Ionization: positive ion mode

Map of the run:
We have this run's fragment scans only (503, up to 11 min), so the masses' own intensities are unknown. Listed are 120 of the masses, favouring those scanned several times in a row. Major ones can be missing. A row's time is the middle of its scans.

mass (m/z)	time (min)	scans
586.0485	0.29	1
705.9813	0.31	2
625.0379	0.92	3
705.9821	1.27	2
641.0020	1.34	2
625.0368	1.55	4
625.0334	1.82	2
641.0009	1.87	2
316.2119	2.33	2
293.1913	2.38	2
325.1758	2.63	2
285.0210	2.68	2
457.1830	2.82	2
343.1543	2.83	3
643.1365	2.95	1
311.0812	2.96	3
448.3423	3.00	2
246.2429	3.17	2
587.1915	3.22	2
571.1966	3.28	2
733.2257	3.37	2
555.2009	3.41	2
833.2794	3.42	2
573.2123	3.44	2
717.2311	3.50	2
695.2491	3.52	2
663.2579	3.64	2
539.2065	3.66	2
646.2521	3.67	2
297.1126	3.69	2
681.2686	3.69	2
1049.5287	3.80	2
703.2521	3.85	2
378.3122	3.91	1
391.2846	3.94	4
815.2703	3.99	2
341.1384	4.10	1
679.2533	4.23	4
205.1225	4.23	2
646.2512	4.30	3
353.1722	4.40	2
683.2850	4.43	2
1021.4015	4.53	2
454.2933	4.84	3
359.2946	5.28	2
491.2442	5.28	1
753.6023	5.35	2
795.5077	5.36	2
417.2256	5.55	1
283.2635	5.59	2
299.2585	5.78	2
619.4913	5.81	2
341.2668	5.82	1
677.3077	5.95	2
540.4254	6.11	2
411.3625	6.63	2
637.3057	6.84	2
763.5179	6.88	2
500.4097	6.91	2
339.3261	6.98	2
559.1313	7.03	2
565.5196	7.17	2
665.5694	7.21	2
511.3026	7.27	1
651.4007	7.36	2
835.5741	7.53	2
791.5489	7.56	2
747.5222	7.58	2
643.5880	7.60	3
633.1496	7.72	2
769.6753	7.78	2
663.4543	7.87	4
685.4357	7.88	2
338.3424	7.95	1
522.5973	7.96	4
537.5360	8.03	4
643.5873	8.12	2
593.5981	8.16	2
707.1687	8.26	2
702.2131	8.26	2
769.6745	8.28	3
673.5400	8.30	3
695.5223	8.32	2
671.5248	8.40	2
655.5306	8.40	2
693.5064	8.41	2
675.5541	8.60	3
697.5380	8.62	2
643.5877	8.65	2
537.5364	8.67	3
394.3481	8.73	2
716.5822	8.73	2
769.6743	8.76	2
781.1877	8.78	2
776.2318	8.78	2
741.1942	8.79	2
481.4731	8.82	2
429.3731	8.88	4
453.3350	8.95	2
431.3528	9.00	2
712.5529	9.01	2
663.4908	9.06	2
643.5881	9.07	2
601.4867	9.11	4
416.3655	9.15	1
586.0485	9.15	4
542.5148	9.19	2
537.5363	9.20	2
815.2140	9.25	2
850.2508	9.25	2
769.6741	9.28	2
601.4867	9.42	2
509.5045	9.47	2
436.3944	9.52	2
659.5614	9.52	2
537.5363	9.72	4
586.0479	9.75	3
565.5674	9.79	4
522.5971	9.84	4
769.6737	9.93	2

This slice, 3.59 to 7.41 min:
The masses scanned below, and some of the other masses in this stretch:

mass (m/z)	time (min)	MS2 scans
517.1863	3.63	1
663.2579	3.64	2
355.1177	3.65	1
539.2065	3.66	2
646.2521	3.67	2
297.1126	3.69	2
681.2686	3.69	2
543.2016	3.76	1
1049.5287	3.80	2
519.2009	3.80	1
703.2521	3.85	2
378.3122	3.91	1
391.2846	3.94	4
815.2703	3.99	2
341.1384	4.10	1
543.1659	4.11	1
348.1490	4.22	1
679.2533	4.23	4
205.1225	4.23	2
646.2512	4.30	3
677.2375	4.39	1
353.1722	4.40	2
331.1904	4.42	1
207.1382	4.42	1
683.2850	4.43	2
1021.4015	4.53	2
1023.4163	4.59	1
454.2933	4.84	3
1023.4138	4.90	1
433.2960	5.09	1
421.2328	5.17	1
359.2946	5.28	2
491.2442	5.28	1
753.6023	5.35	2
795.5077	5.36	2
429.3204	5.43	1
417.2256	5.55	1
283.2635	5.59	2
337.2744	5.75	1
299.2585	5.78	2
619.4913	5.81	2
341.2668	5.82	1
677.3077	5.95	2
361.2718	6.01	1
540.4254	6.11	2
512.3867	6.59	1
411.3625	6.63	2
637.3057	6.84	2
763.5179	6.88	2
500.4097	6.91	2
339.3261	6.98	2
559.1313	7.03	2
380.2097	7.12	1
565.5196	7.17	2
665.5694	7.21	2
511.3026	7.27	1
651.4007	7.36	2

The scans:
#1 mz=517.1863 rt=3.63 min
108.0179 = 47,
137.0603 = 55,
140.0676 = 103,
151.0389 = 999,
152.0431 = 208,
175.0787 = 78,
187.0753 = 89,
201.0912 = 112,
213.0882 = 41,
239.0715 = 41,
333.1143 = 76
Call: Ion formula probably C30H29O8+.
Assigned peaks:
- m/z 137.0603 C8H9O2+
- m/z 151.0389 C8H7O3+
- m/z 187.0753 C12H11O2+
- m/z 201.0912 C13H13O2+
- m/z 239.0715 C15H11O3+

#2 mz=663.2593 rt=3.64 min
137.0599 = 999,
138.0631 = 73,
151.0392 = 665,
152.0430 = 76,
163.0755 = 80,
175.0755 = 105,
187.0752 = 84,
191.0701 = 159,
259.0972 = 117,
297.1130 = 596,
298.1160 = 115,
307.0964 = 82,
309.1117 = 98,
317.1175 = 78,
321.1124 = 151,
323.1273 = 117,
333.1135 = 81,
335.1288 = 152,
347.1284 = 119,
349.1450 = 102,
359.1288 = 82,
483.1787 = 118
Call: Ion formula probably C40H39O9+.
Assigned peaks:
- m/z 137.0599 C8H9O2+
- m/z 151.0392 C8H7O3+
- m/z 163.0755 C10H11O2+
- m/z 175.0755 C11H11O2+
- m/z 187.0752 C12H11O2+
- m/z 191.0701 C11H11O3+
- m/z 259.0972 C15H15O4+
- m/z 297.1130 C18H17O4+
- m/z 307.0964 C19H15O4+
- m/z 309.1117 C19H17O4+
- m/z 317.1175 C21H17O3+
- m/z 321.1124 C20H17O4+
- m/z 323.1273 C20H19O4+
- m/z 333.1135 C21H17O4+
- m/z 335.1288 C21H19O4+
- m/z 347.1284 C22H19O4+
- m/z 349.1450 C22H21O4+
- m/z 359.1288 C23H19O4+

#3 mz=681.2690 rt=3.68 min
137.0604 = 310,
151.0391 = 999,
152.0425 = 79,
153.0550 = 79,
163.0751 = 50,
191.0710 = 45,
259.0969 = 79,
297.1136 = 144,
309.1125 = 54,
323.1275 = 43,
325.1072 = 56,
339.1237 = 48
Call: Tentatively Ramonanin B, (rel)-, C=C1C(c2ccc(O)c(OC)c2)OC(c2ccc(O)c(OC)c2)C12CCC1=C(C2)C(c2ccc(O)c(OC)c2)OC1c1ccc(O)c(OC)c1 (C40H40O10, [M+H]+).
Candidates for C40H40O10 [M+H]+, with the chance of each:
- Ramonanin B, (rel)-, C=C1C(c2ccc(O)c(OC)c2)OC(c2ccc(O)c(OC)c2)C12CCC1=C(C2)C(c2ccc(O)c(OC)c2)OC1c1ccc(O)c(OC)c1, p=0.68
- other, p=0.32
Assigned peaks:
- m/z 137.0604 C8H9O2+
- m/z 151.0391 C8H7O3+
- m/z 153.0550 C8H9O3+
- m/z 163.0751 C10H11O2+
- m/z 191.0710 C11H11O3+
- m/z 259.0969 C15H15O4+
- m/z 297.1136 C18H17O4+
- m/z 309.1125 C19H17O4+
- m/z 323.1275 C20H19O4+
- m/z 325.1072 C19H17O5+
- m/z 339.1237 C20H19O5+

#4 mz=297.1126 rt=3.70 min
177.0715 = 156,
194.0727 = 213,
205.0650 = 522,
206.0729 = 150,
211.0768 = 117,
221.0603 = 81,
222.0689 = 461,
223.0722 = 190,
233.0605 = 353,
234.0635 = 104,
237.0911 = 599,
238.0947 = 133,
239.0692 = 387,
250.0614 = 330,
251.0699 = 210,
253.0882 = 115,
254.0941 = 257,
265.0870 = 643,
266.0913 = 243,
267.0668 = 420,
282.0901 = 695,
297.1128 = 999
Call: C18H17O4+; most likely C18H16O4 as [M+H]+. No structure assigned.

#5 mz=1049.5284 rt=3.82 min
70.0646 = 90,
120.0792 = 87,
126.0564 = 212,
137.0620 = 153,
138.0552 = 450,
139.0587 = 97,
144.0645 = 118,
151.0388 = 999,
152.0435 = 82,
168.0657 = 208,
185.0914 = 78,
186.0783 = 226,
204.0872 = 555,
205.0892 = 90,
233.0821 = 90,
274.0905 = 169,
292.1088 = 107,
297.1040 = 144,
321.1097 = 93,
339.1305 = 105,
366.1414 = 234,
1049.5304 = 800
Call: Composition C52H82NaO20+; not identified further. Another ion of the same compound would help confirm this.

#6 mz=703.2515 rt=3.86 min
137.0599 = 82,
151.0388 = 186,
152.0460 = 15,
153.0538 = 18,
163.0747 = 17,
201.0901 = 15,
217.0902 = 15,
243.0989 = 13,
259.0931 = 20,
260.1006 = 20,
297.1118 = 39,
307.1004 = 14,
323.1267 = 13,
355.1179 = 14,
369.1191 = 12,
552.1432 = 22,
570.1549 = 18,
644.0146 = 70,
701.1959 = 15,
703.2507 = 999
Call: Tentatively Ramonanin B, (rel)-, C=C1C(c2ccc(O)c(OC)c2)OC(c2ccc(O)c(OC)c2)C12CCC1=C(C2)C(c2ccc(O)c(OC)c2)OC1c1ccc(O)c(OC)c1 (C40H40O10, [M+Na]+).
Candidates for C40H40O10 [M+Na]+, with the chance of each:
- Ramonanin B, (rel)-, C=C1C(c2ccc(O)c(OC)c2)OC(c2ccc(O)c(OC)c2)C12CCC1=C(C2)C(c2ccc(O)c(OC)c2)OC1c1ccc(O)c(OC)c1, p=0.53
- other, p=0.47
Assigned peaks:
- m/z 137.0599 C8H9O2+
- m/z 151.0388 C8H7O3+
- m/z 163.0747 C10H11O2+
- m/z 243.0989 C13H16NaO3+
- m/z 297.1118 C18H17O4+
- m/z 307.1004 C10H20NaO9+
- m/z 323.1267 C18H20NaO4+
- m/z 355.1179 C20H19O6+
- m/z 369.1191 C17H21O9+
- m/z 552.1432 C32H24O9+•
- m/z 703.2507 C40H40NaO10+ (precursor)

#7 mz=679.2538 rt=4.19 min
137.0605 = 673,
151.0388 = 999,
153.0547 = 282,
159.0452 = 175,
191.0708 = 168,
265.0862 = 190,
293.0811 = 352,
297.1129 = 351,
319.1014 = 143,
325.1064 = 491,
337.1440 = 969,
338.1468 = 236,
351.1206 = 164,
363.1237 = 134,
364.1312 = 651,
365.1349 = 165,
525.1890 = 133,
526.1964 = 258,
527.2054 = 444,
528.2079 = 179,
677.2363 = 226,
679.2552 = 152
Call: By mass alone: 153.0547 C8H9O3+, 151.0388 C8H7O3+, 137.0605 C8H9O2+.

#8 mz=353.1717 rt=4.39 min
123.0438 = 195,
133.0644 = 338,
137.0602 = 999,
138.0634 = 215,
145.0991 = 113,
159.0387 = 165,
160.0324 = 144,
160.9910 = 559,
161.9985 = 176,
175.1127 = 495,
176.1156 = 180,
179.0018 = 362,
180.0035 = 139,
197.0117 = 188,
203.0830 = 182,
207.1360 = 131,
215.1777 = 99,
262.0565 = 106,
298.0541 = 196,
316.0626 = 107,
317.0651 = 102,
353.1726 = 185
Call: Tentatively dihydroguaiaretic acid, COc1cc(CC(C)C(C)Cc2ccc(O)c(OC)c2)ccc1O or a related isomer (C20H26O4, [M+Na]+).

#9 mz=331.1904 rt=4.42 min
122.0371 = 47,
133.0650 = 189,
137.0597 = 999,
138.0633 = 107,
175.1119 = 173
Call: Elutes with scan 8, and the two masses fit one molecule, C20H26O4, as [M+Na]+ there and [M+H]+ here. Likely dihydroguaiaretic acid, COc1cc(CC(C)C(C)Cc2ccc(O)c(OC)c2)ccc1O (C20H26O4, [M+H]+).
Candidates for C20H26O4 [M+H]+, with the chance of each:
- dihydroguaiaretic acid, COc1cc(CC(C)C(C)Cc2ccc(O)c(OC)c2)ccc1O, p=0.73
- other, p=0.27
Assigned peaks:
- m/z 133.0650 C9H9O+ (C11H18O3 lost)
- m/z 137.0597 C8H9O2+ (C12H18O2 lost)
- m/z 175.1119 C12H15O+ (C8H12O3 lost)

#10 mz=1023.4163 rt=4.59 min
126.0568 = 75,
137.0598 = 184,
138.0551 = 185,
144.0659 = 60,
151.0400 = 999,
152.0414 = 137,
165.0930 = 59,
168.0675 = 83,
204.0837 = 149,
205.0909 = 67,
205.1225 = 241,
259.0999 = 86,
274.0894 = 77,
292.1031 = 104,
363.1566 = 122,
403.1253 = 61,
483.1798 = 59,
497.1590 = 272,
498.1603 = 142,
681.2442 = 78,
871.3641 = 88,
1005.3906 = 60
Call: By mass alone: 144.0659 C6H10NO3+, 138.0551 C7H8NO2+.

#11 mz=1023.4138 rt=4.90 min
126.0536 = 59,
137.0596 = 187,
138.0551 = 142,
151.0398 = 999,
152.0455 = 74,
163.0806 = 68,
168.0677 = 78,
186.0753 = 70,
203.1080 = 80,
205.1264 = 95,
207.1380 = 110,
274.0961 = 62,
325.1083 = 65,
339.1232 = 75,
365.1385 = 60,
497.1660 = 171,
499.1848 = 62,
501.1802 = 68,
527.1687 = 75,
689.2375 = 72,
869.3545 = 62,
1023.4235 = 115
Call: By mass alone: 138.0551 C7H8NO2+.

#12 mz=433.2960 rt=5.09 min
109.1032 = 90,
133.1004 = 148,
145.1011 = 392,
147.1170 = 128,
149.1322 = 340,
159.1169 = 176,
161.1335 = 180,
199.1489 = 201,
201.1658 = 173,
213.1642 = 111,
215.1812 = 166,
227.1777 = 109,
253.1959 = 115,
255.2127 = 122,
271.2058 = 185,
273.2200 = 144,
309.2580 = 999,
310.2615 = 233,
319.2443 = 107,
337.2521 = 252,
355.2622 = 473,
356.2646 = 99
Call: C26H41O5+; most likely C26H40O5 as [M+H]+. No structure assigned. Class: Steroids and steroid derivatives.
Candidates for C26H40O5 [M+H]+, with the chance of each:
- CC(=O)OC1CCC2(C)C(CCC3C2CC(=O)C2(C)C(C(C)CCC(=O)O)CCC32)C1, p=0.48
- other, p=0.52
Assigned peaks:
- m/z 133.1004 C10H13+
- m/z 145.1011 C11H13+
- m/z 147.1170 C11H15+
- m/z 149.1322 C11H17+
- m/z 159.1169 C12H15+
- m/z 161.1335 C12H17+
- m/z 199.1489 C15H19+
- m/z 213.1642 C16H21+
- m/z 253.1959 C19H25+ (C7H16O5 lost)
- m/z 271.2058 C19H27O+ (C7H14O4 lost)
- m/z 309.2580 C23H33+ (C3H8O5 lost)
- m/z 337.2521 C24H33O+

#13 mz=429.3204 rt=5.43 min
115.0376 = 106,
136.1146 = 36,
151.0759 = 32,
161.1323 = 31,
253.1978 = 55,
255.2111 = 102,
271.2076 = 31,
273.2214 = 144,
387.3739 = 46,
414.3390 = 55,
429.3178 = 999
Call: By mass alone: 161.1323 C12H17+, 151.0759 C9H11O2+.

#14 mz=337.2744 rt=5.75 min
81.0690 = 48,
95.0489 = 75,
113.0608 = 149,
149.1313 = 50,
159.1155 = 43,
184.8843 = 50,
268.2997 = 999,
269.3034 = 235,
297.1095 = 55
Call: Ion formula probably C21H37O3+. Another ion of the same compound would help confirm this. Much of the strong signal is not assigned to this ion.

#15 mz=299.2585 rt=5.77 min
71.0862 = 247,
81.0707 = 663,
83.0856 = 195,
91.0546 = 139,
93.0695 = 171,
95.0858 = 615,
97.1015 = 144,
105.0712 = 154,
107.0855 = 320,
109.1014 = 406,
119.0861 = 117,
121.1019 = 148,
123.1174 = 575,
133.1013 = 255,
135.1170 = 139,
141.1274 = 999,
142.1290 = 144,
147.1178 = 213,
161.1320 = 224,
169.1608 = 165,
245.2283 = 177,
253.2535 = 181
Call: Tentatively 10-Oxooctadecanoic acid, CCCCCCCCC(=O)CCCCCCCCC(=O)O (C18H34O3, [M+H]+). Class: Fatty Acyls.
Candidates for C18H34O3 [M+H]+, with the chance of each:
- 10-Oxooctadecanoic acid, CCCCCCCCC(=O)CCCCCCCCC(=O)O, p=0.65
- other, p=0.35
Assigned peaks:
- m/z 71.0862 C5H11+
- m/z 81.0707 C6H9+
- m/z 83.0856 C6H11+
- m/z 91.0546 C7H7+
- m/z 93.0695 C7H9+
- m/z 95.0858 C7H11+
- m/z 97.1015 C7H13+
- m/z 107.0855 C8H11+
- m/z 109.1014 C8H13+ (C10H22O3 lost)
- m/z 119.0861 C9H11+
- m/z 121.1019 C9H13+
- m/z 123.1174 C9H15+ (C9H20O3 lost)
- m/z 133.1013 C10H13+
- m/z 135.1170 C10H15+
- m/z 141.1274 C9H17O+ (C9H18O2 lost)
- m/z 147.1178 C11H15+
- m/z 161.1320 C12H17+
- m/z 253.2535 C17H33O+ (CH2O2 lost)

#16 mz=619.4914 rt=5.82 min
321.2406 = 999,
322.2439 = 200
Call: Appears at about the same time as scan 15, and together they fit one molecule, C18H34O3, as [M+H]+ there and [2M+Na]+ here. That would make the ion C36H68NaO6+.
Assigned peaks:
- m/z 321.2406 C18H34NaO3+

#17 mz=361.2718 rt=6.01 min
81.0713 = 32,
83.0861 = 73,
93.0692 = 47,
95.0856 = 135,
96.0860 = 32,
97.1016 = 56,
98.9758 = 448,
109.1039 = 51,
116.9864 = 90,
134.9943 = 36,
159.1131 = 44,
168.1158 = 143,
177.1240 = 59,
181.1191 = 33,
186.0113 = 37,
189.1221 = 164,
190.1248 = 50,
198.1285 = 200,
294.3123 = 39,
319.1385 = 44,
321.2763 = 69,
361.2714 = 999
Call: Ion formula probably C21H38NaO3+. Another ion of the same compound would help confirm this.

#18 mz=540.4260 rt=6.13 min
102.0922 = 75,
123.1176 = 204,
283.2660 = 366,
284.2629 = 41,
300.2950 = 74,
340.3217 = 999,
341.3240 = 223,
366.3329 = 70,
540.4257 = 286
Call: C31H58NO6+; most likely C31H57NO6 as [M+H]+. No structure assigned. Class: Fatty Acyls.
Candidates for C31H57NO6 [M+H]+, with the chance of each:
- CCCCCCCCCCCCCCCC(=O)OCCN1C(C)(C)CC(OC(=O)CCC(=O)O)CC1(C)C (in silico), p=0.23
- other, p=0.77
Assigned peaks:
- m/z 102.0922 C5H12NO+
- m/z 123.1176 C9H15+
- m/z 340.3217 C21H42NO2+
- m/z 540.4257 C31H58NO6+ (precursor)

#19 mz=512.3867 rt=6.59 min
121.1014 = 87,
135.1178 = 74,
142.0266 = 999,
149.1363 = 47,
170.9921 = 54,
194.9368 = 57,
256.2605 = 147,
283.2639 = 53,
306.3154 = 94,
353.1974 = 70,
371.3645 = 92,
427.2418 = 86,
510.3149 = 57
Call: C29H55NO4P+; most likely C29H54NO4P as [M+H]+. No structure assigned. This scan alone may not settle the call.
Candidates for C29H54NO4P [M+H]+, with the chance of each:
- CC(C)CCCC(C)C1CCC2C3CCC4CC(OP(=O)(O)OCCN)CCC4(C)C3CCC12C (in silico), p=0.12
- other, p=0.88
Assigned peaks:
- m/z 121.1014 C9H13+
- m/z 135.1178 C10H15+
- m/z 142.0266 C2H9NO4P+
- m/z 306.3154 C21H40N+

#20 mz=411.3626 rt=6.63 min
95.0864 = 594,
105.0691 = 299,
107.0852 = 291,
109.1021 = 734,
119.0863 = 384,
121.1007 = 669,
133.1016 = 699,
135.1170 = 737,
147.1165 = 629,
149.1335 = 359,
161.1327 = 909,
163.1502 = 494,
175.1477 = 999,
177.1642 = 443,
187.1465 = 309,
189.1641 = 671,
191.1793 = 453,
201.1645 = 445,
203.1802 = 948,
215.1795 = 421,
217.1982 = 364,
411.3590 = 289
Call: C29H47O+; most likely C29H46O as [M+H]+. No structure assigned.
Candidates for C29H46O [M+H]+, with the chance of each:
- CC1(C)CCC2CCC3(C)C(=CCC4C5(C)CCC(=O)C(C)(C)C5CCC43C)C2C1, p=0.29
- CC1CCC2(C)CCC3(C)C(=CCC4C5(C)CCC(=O)C(C)C5CCC43C)C2C1C, p=0.03
- other, p=0.68
Assigned peaks:
- m/z 95.0864 C7H11+
- m/z 105.0691 C8H9+
- m/z 107.0852 C8H11+
- m/z 109.1021 C8H13+
- m/z 119.0863 C9H11+
- m/z 121.1007 C9H13+
- m/z 133.1016 C10H13+
- m/z 135.1170 C10H15+
- m/z 147.1165 C11H15+
- m/z 149.1335 C11H17+
- m/z 161.1327 C12H17+
- m/z 175.1477 C13H19+
- m/z 177.1642 C13H21+
- m/z 189.1641 C14H21+
- m/z 191.1793 C14H23+
- m/z 201.1645 C15H21+
- m/z 203.1802 C15H23+
- m/z 215.1795 C16H23+ (C13H24O lost)
- m/z 411.3590 C29H47O+ (precursor)

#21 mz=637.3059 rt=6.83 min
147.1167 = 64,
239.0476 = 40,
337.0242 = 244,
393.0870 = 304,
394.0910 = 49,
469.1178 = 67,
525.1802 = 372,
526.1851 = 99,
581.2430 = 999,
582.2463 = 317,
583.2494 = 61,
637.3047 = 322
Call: Ion formula probably C33H51O8P2+.
Candidates for C33H50O8P2 [M+H]+, with the chance of each:
- CC(C)(C)c1ccc(OP2(=O)OCC3(CO2)COP(=O)(Oc2ccc(C(C)(C)C)cc2C(C)(C)C)OC3)c(C(C)(C)C)c1, p=0.47
- other, p=0.53
Assigned peaks:
- m/z 147.1167 C11H15+
- m/z 239.0476 C11H12O4P+
- m/z 337.0242 C11H15O8P2+
- m/z 393.0870 C15H23O8P2+
- m/z 469.1178 C21H27O8P2+ (C12H24 lost)
- m/z 525.1802 C25H35O8P2+ (C8H16 lost)
- m/z 581.2430 C29H43O8P2+ (C4H8 lost)
- m/z 637.3047 C33H51O8P2+ (precursor)

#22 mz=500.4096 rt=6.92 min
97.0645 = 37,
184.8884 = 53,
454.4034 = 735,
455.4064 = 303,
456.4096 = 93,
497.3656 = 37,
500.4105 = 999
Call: Losses from the precursor: CH2O2 to 454.4034. By mass alone: 97.0645 C6H9O+.

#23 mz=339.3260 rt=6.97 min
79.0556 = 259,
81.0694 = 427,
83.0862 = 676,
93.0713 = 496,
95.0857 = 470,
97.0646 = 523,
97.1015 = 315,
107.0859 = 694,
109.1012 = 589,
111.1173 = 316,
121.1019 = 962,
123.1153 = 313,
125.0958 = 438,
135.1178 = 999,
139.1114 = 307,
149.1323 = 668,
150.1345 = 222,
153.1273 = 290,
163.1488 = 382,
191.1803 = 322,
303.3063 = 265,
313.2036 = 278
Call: C22H43O2+; most likely C22H42O2 as [M+H]+. No structure assigned.
Assigned peaks:
- m/z 81.0694 C6H9+
- m/z 83.0862 C6H11+
- m/z 95.0857 C7H11+
- m/z 97.0646 C6H9O+
- m/z 97.1015 C7H13+
- m/z 107.0859 C8H11+
- m/z 109.1012 C8H13+
- m/z 111.1173 C8H15+
- m/z 121.1019 C9H13+
- m/z 125.0958 C8H13O+
- m/z 135.1178 C10H15+
- m/z 139.1114 C9H15O+
- m/z 149.1323 C11H17+
- m/z 153.1273 C10H17O+ (C12H26O lost)
- m/z 163.1488 C12H19+

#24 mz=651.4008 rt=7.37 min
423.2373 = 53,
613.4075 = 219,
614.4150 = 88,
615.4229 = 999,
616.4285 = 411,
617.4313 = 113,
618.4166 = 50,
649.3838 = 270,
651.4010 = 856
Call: C35H61ClNaO7+; most likely C35H61ClO7 as [M+Na]+. No structure assigned.

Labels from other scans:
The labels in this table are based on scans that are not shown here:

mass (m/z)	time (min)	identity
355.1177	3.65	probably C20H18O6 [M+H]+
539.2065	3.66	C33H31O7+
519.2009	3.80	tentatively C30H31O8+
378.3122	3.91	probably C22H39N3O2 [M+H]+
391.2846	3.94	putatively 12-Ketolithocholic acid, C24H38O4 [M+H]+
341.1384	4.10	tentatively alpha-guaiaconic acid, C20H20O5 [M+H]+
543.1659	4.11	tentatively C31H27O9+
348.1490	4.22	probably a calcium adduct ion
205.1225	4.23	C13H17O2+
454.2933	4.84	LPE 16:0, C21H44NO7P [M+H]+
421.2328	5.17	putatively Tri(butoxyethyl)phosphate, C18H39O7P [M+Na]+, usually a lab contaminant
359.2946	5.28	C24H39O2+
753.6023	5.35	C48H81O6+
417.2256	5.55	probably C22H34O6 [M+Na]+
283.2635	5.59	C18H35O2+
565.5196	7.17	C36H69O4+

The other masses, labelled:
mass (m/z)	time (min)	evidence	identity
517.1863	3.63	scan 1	tentatively C30H29O8+
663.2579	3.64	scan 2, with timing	probably [M+H-H2O]+ of the molecule that gives 681.2686 (tentatively Ramonanin B, (rel)-)
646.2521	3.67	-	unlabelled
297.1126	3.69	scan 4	probably C18H16O4 [M+H]+
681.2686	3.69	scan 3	tentatively Ramonanin B, (rel)-, C40H40O10 [M+H]+
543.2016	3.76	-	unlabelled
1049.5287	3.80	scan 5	probably C52H82NaO20+
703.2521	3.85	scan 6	tentatively Ramonanin B, (rel)-, C40H40O10 [M+Na]+
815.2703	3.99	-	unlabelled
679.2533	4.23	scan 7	unlabelled
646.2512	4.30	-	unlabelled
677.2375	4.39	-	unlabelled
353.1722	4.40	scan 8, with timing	probably [M+Na]+ of the molecule that gives 331.1904 (likely dihydroguaiaretic acid)
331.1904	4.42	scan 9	likely dihydroguaiaretic acid, C20H26O4 [M+H]+
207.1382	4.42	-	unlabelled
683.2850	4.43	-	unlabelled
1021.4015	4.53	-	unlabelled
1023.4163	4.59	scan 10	unlabelled
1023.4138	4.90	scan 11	unlabelled
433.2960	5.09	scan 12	probably C26H40O5 [M+H]+
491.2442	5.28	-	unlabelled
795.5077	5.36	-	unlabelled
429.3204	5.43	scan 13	unlabelled
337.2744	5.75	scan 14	tentatively C21H37O3+ (the spectrum may be mixed)
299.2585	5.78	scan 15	tentatively 10-Oxooctadecanoic acid, C18H34O3 [M+H]+
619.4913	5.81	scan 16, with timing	probably [2M+Na]+ of the molecule that gives 299.2585 (tentatively 10-Oxooctadecanoic acid)
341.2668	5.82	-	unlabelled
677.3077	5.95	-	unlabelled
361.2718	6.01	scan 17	tentatively C21H38NaO3+
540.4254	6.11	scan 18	probably C31H57NO6 [M+H]+
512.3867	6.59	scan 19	probably C29H54NO4P [M+H]+
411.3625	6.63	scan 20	probably C29H46O [M+H]+
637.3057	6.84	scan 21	tentatively C33H51O8P2+
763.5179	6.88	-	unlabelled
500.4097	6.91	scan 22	unlabelled
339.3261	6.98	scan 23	probably C22H42O2 [M+H]+
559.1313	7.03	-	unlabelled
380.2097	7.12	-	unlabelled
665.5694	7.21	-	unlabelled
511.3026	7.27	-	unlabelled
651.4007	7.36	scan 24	probably C35H61ClO7 [M+Na]+

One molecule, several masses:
- At 3.69 min, 2 masses probably come from one molecule, tentatively Ramonanin B, (rel)- (C40H40O10): 681.2686 [M+H]+ and 663.2579 [M+H-H2O]+.
- At 4.42 min, 2 masses probably come from one molecule, likely dihydroguaiaretic acid (C20H26O4): 331.1904 [M+H]+ and 353.1722 [M+Na]+.
- At 5.78 min, 2 masses probably come from one molecule, tentatively 10-Oxooctadecanoic acid (C18H34O3): 299.2585 [M+H]+ and 619.4913 [2M+Na]+.